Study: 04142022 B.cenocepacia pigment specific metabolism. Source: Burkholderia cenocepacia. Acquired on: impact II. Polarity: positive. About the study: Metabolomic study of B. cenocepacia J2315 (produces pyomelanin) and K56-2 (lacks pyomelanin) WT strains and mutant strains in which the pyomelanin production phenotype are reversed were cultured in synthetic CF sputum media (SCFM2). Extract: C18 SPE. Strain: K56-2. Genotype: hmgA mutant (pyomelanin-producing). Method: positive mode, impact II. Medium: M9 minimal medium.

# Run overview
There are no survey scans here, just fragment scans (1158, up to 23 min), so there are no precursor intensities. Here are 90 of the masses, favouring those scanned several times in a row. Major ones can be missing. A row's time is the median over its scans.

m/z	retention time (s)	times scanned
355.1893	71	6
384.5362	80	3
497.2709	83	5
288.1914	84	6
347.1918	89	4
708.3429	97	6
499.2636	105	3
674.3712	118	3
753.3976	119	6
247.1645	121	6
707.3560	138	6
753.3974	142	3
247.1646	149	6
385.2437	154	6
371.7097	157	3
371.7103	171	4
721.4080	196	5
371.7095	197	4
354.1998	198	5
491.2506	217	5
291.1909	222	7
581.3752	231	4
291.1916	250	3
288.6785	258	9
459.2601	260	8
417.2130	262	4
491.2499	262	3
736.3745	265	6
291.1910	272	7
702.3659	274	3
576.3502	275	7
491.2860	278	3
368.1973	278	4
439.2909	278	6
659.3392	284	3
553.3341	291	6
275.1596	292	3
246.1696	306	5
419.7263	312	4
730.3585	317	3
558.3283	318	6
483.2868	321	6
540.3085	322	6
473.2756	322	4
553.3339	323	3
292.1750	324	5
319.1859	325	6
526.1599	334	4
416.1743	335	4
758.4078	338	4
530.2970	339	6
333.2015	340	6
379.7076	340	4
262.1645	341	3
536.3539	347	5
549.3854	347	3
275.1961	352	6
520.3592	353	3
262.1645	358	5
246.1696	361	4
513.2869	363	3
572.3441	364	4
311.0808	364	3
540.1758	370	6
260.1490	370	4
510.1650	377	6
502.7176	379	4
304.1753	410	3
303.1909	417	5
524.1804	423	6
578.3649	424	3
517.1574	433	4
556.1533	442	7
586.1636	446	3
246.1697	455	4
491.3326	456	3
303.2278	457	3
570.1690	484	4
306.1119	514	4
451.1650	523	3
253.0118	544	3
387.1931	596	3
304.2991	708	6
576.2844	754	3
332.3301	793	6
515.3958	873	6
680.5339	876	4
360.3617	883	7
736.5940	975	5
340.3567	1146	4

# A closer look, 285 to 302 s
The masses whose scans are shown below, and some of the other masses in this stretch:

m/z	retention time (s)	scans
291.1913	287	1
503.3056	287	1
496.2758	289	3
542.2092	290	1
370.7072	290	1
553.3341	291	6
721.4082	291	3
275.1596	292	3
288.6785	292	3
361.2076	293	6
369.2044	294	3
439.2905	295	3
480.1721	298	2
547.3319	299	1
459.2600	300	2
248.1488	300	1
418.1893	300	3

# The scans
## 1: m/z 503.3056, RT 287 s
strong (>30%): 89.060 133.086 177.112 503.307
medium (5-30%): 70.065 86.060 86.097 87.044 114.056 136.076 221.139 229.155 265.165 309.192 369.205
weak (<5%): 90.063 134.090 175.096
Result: Fragments with one fitting formula: 136.076 C8H10NO+, 114.056 C5H8NO2+, 89.060 C4H9O2+, 87.044 C4H7O2+, 86.097 C5H12N+, 86.060 C4H8NO+, 70.065 C4H8N+. Commonly read as 89.060 (polyethylene glycol unit), 70.065 (proline immonium), though other structures fit. No formula scored well. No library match.

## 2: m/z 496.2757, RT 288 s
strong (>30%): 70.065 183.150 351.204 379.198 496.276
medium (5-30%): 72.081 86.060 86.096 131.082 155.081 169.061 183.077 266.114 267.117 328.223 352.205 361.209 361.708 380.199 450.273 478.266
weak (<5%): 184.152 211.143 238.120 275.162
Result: Likely formula C23H37N5O7 ([M+H]+, ion C23H38N5O7+). Likely class: Polypeptides.
Candidates for C23H37N5O7 [M+H]+, with the chance of each: CCC(C)C(NC(=O)C1CCCN1C(=O)CNC(=O)C1CCC(=O)N1)C(=O)NC(C(=O)O)C(C)C (in silico) (0.08) | CC(C)CC(NC(=O)C1CCCN1C(=O)CNC(=O)C1CCC(=O)N1)C(=O)NC(C(=O)O)C(C)C (in silico) (0.06) | other (0.86)
Peak formulas, by exact mass: 70.065 C4H8N+ | 72.081 C4H10N+ | 86.060 C4H8NO+ | 86.096 C5H12N+ | 131.082 C5H11N2O2+ | 155.081 C7H11N2O2+ | 169.061 C7H9N2O3+ | 183.077 C8H11N2O3+ | 183.150 C10H19N2O+ | 266.114 C12H16N3O4+ | 328.223 C16H30N3O4+ | 351.204 C17H27N4O4+ | 379.198 C18H27N4O5+ | 380.199 C22H26N3O3+ | 450.273 C22H36N5O5+ (CH2O2 lost) | 478.266 C23H36N5O6+ (H2O lost) | 496.276 C23H38N5O7+ (precursor)

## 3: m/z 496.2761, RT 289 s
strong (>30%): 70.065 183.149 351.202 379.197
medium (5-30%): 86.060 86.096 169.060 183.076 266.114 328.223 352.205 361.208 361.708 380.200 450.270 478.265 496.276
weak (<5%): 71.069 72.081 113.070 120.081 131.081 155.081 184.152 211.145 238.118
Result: Likely formula C23H37N5O7 ([M+H]+, ion C23H38N5O7+). Likely class: Polypeptides.
Candidates for C23H37N5O7 [M+H]+, with the chance of each: CCC(C)C(NC(=O)C1CCCN1C(=O)CNC(=O)C1CCC(=O)N1)C(=O)NC(C(=O)O)C(C)C (in silico) (0.08) | CC(C)CC(NC(=O)C1CCCN1C(=O)CNC(=O)C1CCC(=O)N1)C(=O)NC(C(=O)O)C(C)C (in silico) (0.06) | other (0.86)
Peak formulas, by exact mass: 70.065 C4H8N+ | 72.081 C4H10N+ | 86.060 C4H8NO+ | 86.096 C5H12N+ | 131.081 C5H11N2O2+ | 155.081 C7H11N2O2+ | 169.060 C7H9N2O3+ | 183.076 C8H11N2O3+ | 183.149 C10H19N2O+ | 266.114 C12H16N3O4+ | 328.223 C16H30N3O4+ | 351.202 C17H27N4O4+ | 361.208 C15H29N4O6+ | 379.197 C18H27N4O5+ | 450.270 C22H36N5O5+ (CH2O2 lost) | 478.265 C23H36N5O6+ (H2O lost) | 496.276 C23H38N5O7+ (precursor)

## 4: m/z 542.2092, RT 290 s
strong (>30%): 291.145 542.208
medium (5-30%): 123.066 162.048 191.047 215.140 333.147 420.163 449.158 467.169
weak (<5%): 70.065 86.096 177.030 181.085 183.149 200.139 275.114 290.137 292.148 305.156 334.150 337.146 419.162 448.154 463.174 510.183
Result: Fragments with one fitting formula: 86.096 C5H12N+, 70.065 C4H8N+. No formula scored well. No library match.

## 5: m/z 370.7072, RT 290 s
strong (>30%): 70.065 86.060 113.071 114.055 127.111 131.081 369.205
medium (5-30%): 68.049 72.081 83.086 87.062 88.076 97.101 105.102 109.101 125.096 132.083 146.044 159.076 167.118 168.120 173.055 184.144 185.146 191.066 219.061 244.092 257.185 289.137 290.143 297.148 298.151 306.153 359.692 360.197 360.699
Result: Fragments with one fitting formula: 159.076 C6H11N2O3+, 131.081 C5H11N2O2+, 114.055 C5H8NO2+, 113.071 C5H9N2O+, 109.101 C8H13+, 105.102 C4H13N2O+, 97.101 C7H13+, 88.076 C4H10NO+, 86.060 C4H8NO+, 83.086 C6H11+, 72.081 C4H10N+, 70.065 C4H8N+, 68.049 C4H6N+. Commonly read as 70.065 (proline immonium), though other structures fit. No formula scored well. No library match.

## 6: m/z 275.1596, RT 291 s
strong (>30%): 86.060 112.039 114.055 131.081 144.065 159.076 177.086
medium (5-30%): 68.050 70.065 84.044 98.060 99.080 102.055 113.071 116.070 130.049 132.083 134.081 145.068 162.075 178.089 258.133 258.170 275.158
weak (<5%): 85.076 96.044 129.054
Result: Likely formula C12H22N2O5 ([M+H]+, ion C12H23N2O5+). Likely class: Carboxylic acids and derivatives.
Peak formulas, by exact mass: 68.050 C4H6N+ | 70.065 C4H8N+ | 84.044 C4H6NO+ | 85.076 C4H9N2+ | 86.060 C4H8NO+ | 96.044 C5H6NO+ | 98.060 C5H8NO+ | 99.080 C6H11O+ | 102.055 C4H8NO2+ | 112.039 C5H6NO2+ | 113.071 C5H9N2O+ | 114.055 C5H8NO2+ | 116.070 C5H10NO2+ | 129.054 C6H9O3+ | 130.049 C5H8NO3+ | 131.081 C5H11N2O2+ | 134.081 C5H12NO3+ | 144.065 C6H10NO3+ | 159.076 C6H11N2O3+ | 162.075 C6H12NO4+ | 177.086 C6H13N2O4+ (C6H10O lost) | 258.133 C12H20NO5+ (NH3 lost) | 275.158 C12H23N2O5+ (precursor)

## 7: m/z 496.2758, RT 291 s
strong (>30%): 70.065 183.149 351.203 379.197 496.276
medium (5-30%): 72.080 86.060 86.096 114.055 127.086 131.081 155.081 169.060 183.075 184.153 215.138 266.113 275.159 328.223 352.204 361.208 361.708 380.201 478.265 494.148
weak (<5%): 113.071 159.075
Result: Likely formula C23H37N5O7 ([M+H]+, ion C23H38N5O7+). Likely class: Polypeptides.
Candidates for C23H37N5O7 [M+H]+, with the chance of each: CCC(C)C(NC(=O)C1CCCN1C(=O)CNC(=O)C1CCC(=O)N1)C(=O)NC(C(=O)O)C(C)C (in silico) (0.08) | CC(C)CC(NC(=O)C1CCCN1C(=O)CNC(=O)C1CCC(=O)N1)C(=O)NC(C(=O)O)C(C)C (in silico) (0.06) | other (0.86)
Peak formulas, by exact mass: 70.065 C4H8N+ | 72.080 C4H10N+ | 86.060 C4H8NO+ | 86.096 C5H12N+ | 113.071 C5H9N2O+ | 114.055 C5H8NO2+ | 127.086 C6H11N2O+ | 131.081 C5H11N2O2+ | 155.081 C7H11N2O2+ | 169.060 C7H9N2O3+ | 183.149 C10H19N2O+ | 215.138 C10H19N2O3+ | 266.113 C12H16N3O4+ | 275.159 C12H23N2O5+ | 328.223 C16H30N3O4+ | 351.203 C17H27N4O4+ | 361.208 C15H29N4O6+ | 379.197 C18H27N4O5+ | 478.265 C23H36N5O6+ (H2O lost) | 496.276 C23H38N5O7+ (precursor)

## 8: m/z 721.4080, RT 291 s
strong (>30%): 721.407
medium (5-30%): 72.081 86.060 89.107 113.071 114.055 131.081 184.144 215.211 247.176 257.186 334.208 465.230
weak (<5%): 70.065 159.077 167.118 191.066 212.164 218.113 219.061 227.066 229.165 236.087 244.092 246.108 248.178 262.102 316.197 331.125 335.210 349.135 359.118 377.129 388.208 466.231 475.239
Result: Best ion formula, uncertain: C30H57N8O12+.
Peak formulas, by exact mass: 70.065 C4H8N+ | 72.081 C4H10N+ | 86.060 C4H8NO+ | 89.107 C4H13N2+ | 113.071 C5H9N2O+ | 114.055 C5H8NO2+ | 131.081 C5H11N2O2+ | 159.077 C6H11N2O3+ | 167.118 C9H15N2O+ | 184.144 C9H18N3O+ | 191.066 C6H11N2O5+ | 212.164 C12H22NO2+ | 215.211 C12H27N2O+ | 218.113 C8H16N3O4+ | 227.066 C9H11N2O5+ | 229.165 C10H21N4O2+ | 244.092 C9H14N3O5+ | 247.176 C10H23N4O3+ | 257.186 C13H25N2O3+ | 262.102 C9H16N3O6+ | 316.197 C13H26N5O4+ | 334.208 C13H28N5O5+ | 475.239 C20H35N4O9+ | 721.407 C30H57N8O12+ (precursor)

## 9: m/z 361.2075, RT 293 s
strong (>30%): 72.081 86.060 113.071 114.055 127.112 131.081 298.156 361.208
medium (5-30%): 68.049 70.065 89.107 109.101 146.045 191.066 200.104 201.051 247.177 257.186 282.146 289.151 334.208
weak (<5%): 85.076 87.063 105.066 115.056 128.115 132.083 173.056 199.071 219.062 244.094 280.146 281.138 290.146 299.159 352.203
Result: Best ion formula, uncertain: C15H29N4O6+. The call may need more than this one scan.
Candidates for C15H28N4O6 [M+H]+, with the chance of each: Ile-Gln-Thr, CCC(C)C(N)C(=O)NC(CCC(N)=O)C(=O)NC(C(=O)O)C(C)O (0.17) | Leu-Gln-Thr, CC(C)CC(N)C(=O)NC(CCC(N)=O)C(=O)NC(C(=O)O)C(C)O (0.05) | other (0.78)
Peak formulas, by exact mass: 68.049 C4H6N+ | 70.065 C4H8N+ | 72.081 C4H10N+ | 85.076 C4H9N2+ | 86.060 C4H8NO+ | 89.107 C4H13N2+ | 105.066 C3H9N2O2+ | 109.101 C8H13+ | 113.071 C5H9N2O+ | 114.055 C5H8NO2+ | 127.112 C8H15O+ | 131.081 C5H11N2O2+ | 146.045 C5H8NO4+ | 173.056 C6H9N2O4+ | 191.066 C6H11N2O5+ | 199.071 C8H11N2O4+ | 200.104 C8H14N3O3+ | 201.051 C7H9N2O5+ | 219.062 C7H11N2O6+ | 244.094 C9H14N3O5+ | 247.177 C10H23N4O3+ | 257.186 C13H25N2O3+ | 289.151 C11H21N4O5+ (C4H8O lost) | 361.208 C15H29N4O6+ (precursor)

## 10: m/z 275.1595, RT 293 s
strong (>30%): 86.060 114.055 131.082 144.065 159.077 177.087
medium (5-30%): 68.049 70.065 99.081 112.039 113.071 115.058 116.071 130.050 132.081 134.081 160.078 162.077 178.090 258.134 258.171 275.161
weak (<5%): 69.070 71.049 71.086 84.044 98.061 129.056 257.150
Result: Likely formula C12H22N2O5 ([M+H]+, ion C12H23N2O5+). Likely class: Carboxylic acids and derivatives.
Peak formulas, by exact mass: 68.049 C4H6N+ | 70.065 C4H8N+ | 71.086 C5H11+ | 84.044 C4H6NO+ | 86.060 C4H8NO+ | 99.081 C6H11O+ | 112.039 C5H6NO2+ | 113.071 C5H9N2O+ | 114.055 C5H8NO2+ | 116.071 C5H10NO2+ | 130.050 C5H8NO3+ | 131.082 C5H11N2O2+ | 132.081 C9H10N+ | 134.081 C5H12NO3+ | 144.065 C6H10NO3+ | 159.077 C6H11N2O3+ | 162.077 C6H12NO4+ | 177.087 C6H13N2O4+ (C6H10O lost) | 257.150 C12H21N2O4+ (H2O lost) | 258.134 C12H20NO5+ (NH3 lost) | 275.161 C12H23N2O5+ (precursor)

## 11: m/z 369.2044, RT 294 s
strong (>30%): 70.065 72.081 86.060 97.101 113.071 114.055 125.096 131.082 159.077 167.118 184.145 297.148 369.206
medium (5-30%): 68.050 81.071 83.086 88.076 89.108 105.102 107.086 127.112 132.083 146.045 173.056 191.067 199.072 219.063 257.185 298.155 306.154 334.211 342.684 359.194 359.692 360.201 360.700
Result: Fragments with one fitting formula: 167.118 C9H15N2O+, 127.112 C8H15O+, 114.055 C5H8NO2+, 113.071 C5H9N2O+, 107.086 C8H11+, 105.102 C4H13N2O+, 97.101 C7H13+, 89.108 C4H13N2+, 88.076 C4H10NO+, 86.060 C4H8NO+, 83.086 C6H11+, 81.071 C6H9+, 72.081 C4H10N+, 70.065 C4H8N+, 68.050 C4H6N+. Commonly read as 70.065 (proline immonium), though other structures fit. No formula scored well. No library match.

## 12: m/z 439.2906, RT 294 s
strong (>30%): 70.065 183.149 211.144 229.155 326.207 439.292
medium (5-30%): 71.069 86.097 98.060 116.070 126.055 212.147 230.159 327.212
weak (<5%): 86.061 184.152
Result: Likely formula C22H38N4O5 ([M+H]+, ion C22H39N4O5+). Likely class: Polypeptides.
Candidates for C22H38N4O5 [M+H]+, with the chance of each: CC(C)CC(N)C(=O)N1CCCC1C(=O)N1CCCC1C(=O)NC(CC(C)C)C(=O)O (0.04) | CCC(C)C(NC(=O)C1CCCN1C(=O)C1CCCN1C(=O)C(N)CC(C)C)C(=O)O (in silico) (0.04) | CCC(C)C(N)C(=O)N1CCCC1C(=O)N1CCCC1C(=O)NC(C(=O)O)C(C)CC (in silico) (0.03) | CCC(C)C(N)C(=O)N1CCCC1C(=O)N1CCCC1C(=O)NC(CC(C)C)C(=O)O (in silico) (0.03) | other (0.86)
Peak formulas, by exact mass: 70.065 C4H8N+ | 86.097 C5H12N+ | 98.060 C5H8NO+ | 116.070 C5H10NO2+ | 126.055 C6H8NO2+ | 183.149 C10H19N2O+ | 211.144 C11H19N2O2+ | 229.155 C11H21N2O3+ | 326.207 C16H28N3O4+ | 439.292 C22H39N4O5+ (precursor)

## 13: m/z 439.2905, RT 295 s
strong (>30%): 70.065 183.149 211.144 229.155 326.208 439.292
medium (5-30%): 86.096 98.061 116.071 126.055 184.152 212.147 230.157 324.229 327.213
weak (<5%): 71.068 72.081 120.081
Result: Likely formula C22H38N4O5 ([M+H]+, ion C22H39N4O5+). Likely class: Polypeptides.
Candidates for C22H38N4O5 [M+H]+, with the chance of each: CC(C)CC(N)C(=O)N1CCCC1C(=O)N1CCCC1C(=O)NC(CC(C)C)C(=O)O (0.04) | CCC(C)C(NC(=O)C1CCCN1C(=O)C1CCCN1C(=O)C(N)CC(C)C)C(=O)O (in silico) (0.04) | CCC(C)C(N)C(=O)N1CCCC1C(=O)N1CCCC1C(=O)NC(C(=O)O)C(C)CC (in silico) (0.03) | CCC(C)C(N)C(=O)N1CCCC1C(=O)N1CCCC1C(=O)NC(CC(C)C)C(=O)O (in silico) (0.03) | other (0.86)
Peak formulas, by exact mass: 70.065 C4H8N+ | 72.081 C4H10N+ | 86.096 C5H12N+ | 98.061 C5H8NO+ | 116.071 C5H10NO2+ | 120.081 C8H10N+ | 126.055 C6H8NO2+ | 183.149 C10H19N2O+ | 211.144 C11H19N2O2+ | 229.155 C11H21N2O3+ | 324.229 C17H30N3O3+ | 326.208 C16H28N3O4+ | 439.292 C22H39N4O5+ (precursor)

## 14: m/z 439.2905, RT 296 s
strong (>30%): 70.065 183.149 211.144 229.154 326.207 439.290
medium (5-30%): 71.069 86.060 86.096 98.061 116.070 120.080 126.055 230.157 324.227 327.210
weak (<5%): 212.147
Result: Likely formula C22H38N4O5 ([M+H]+, ion C22H39N4O5+). Likely class: Polypeptides.
Candidates for C22H38N4O5 [M+H]+, with the chance of each: CC(C)CC(N)C(=O)N1CCCC1C(=O)N1CCCC1C(=O)NC(CC(C)C)C(=O)O (0.04) | CCC(C)C(NC(=O)C1CCCN1C(=O)C1CCCN1C(=O)C(N)CC(C)C)C(=O)O (in silico) (0.04) | CCC(C)C(N)C(=O)N1CCCC1C(=O)N1CCCC1C(=O)NC(C(=O)O)C(C)CC (in silico) (0.03) | CCC(C)C(N)C(=O)N1CCCC1C(=O)N1CCCC1C(=O)NC(CC(C)C)C(=O)O (in silico) (0.03) | other (0.86)
Peak formulas, by exact mass: 70.065 C4H8N+ | 86.060 C4H8NO+ | 86.096 C5H12N+ | 98.061 C5H8NO+ | 116.070 C5H10NO2+ | 120.080 C8H10N+ | 126.055 C6H8NO2+ | 183.149 C10H19N2O+ | 211.144 C11H19N2O2+ | 229.154 C11H21N2O3+ | 324.227 C17H30N3O3+ | 326.207 C16H28N3O4+ | 439.290 C22H39N4O5+ (precursor)

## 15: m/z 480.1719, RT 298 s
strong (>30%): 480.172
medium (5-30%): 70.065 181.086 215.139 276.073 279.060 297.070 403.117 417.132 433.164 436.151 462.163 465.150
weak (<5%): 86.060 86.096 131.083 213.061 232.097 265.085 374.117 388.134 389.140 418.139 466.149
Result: Neutral losses: H2O to 462.163. Fragments with one fitting formula: 86.096 C5H12N+, 86.060 C4H8NO+, 70.065 C4H8N+. Commonly read as 70.065 (proline immonium), though other structures fit. Candidate ion formulas, none certain: C23H27N3NaO7+, score 0.12; C26H27FN3O3S+, score 0.12. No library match.

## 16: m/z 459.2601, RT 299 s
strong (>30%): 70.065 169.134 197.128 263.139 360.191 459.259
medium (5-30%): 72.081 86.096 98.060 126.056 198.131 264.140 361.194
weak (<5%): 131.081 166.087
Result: Likely formula C24H34N4O5 ([M+H]+, ion C24H35N4O5+). Likely class: Polypeptides.
Candidates for C24H34N4O5 [M+H]+, with the chance of each: CC(C)C(N)C(=O)N1CCCC1C(=O)N1CCCC1C(=O)NC(Cc1ccccc1)C(=O)O (in silico) (0.22) | other (0.78)
Peak formulas, by exact mass: 70.065 C4H8N+ | 72.081 C4H10N+ | 86.096 C5H12N+ | 98.060 C5H8NO+ | 126.056 C6H8NO2+ | 131.081 C5H11N2O2+ | 166.087 C9H12NO2+ | 169.134 C9H17N2O+ | 197.128 C10H17N2O2+ | 263.139 C14H19N2O3+ | 360.191 C19H26N3O4+ (C5H9NO lost) | 459.259 C24H35N4O5+ (precursor)

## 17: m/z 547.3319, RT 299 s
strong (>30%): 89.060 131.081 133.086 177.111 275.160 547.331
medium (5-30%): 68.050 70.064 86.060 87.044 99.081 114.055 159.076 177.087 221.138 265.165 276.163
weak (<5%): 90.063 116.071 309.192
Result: Fragments with one fitting formula: 131.081 C5H11N2O2+, 114.055 C5H8NO2+, 99.081 C6H11O+, 89.060 C4H9O2+, 87.044 C4H7O2+, 86.060 C4H8NO+, 70.064 C4H8N+, 68.050 C4H6N+. Commonly read as 89.060 (polyethylene glycol unit), though other structures fit. No formula scored well. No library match.

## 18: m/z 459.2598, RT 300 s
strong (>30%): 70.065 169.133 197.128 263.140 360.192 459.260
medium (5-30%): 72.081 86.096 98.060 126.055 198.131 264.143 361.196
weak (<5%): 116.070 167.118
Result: Likely formula C24H34N4O5 ([M+H]+, ion C24H35N4O5+). Likely class: Polypeptides.
Candidates for C24H34N4O5 [M+H]+, with the chance of each: CC(C)C(N)C(=O)N1CCCC1C(=O)N1CCCC1C(=O)NC(Cc1ccccc1)C(=O)O (in silico) (0.22) | other (0.78)
Peak formulas, by exact mass: 70.065 C4H8N+ | 72.081 C4H10N+ | 86.096 C5H12N+ | 98.060 C5H8NO+ | 116.070 C5H10NO2+ | 126.055 C6H8NO2+ | 167.118 C9H15N2O+ | 169.133 C9H17N2O+ | 197.128 C10H17N2O2+ | 263.140 C14H19N2O3+ | 360.192 C19H26N3O4+ (C5H9NO lost) | 459.260 C24H35N4O5+ (precursor)

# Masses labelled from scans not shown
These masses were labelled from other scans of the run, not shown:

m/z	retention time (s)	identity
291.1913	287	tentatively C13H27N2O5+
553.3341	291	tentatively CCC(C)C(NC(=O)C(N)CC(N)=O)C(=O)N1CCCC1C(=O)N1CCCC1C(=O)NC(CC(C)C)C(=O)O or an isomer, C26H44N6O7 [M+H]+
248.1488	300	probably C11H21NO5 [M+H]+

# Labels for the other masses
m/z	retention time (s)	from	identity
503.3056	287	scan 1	unassigned
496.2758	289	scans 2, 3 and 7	probably C23H37N5O7 [M+H]+
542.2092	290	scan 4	unassigned
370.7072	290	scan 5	unassigned
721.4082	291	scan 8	tentatively C30H57N8O12+
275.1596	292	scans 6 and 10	probably C12H22N2O5 [M+H]+
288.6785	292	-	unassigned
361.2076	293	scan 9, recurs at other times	tentatively C15H29N4O6+ (perhaps background, or a peak's tail)
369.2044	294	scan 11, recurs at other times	unassigned (perhaps background, or a peak's tail)
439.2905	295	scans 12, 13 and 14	probably C22H38N4O5 [M+H]+
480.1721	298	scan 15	unassigned
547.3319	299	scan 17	unassigned
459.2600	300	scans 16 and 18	probably C24H34N4O5 [M+H]+
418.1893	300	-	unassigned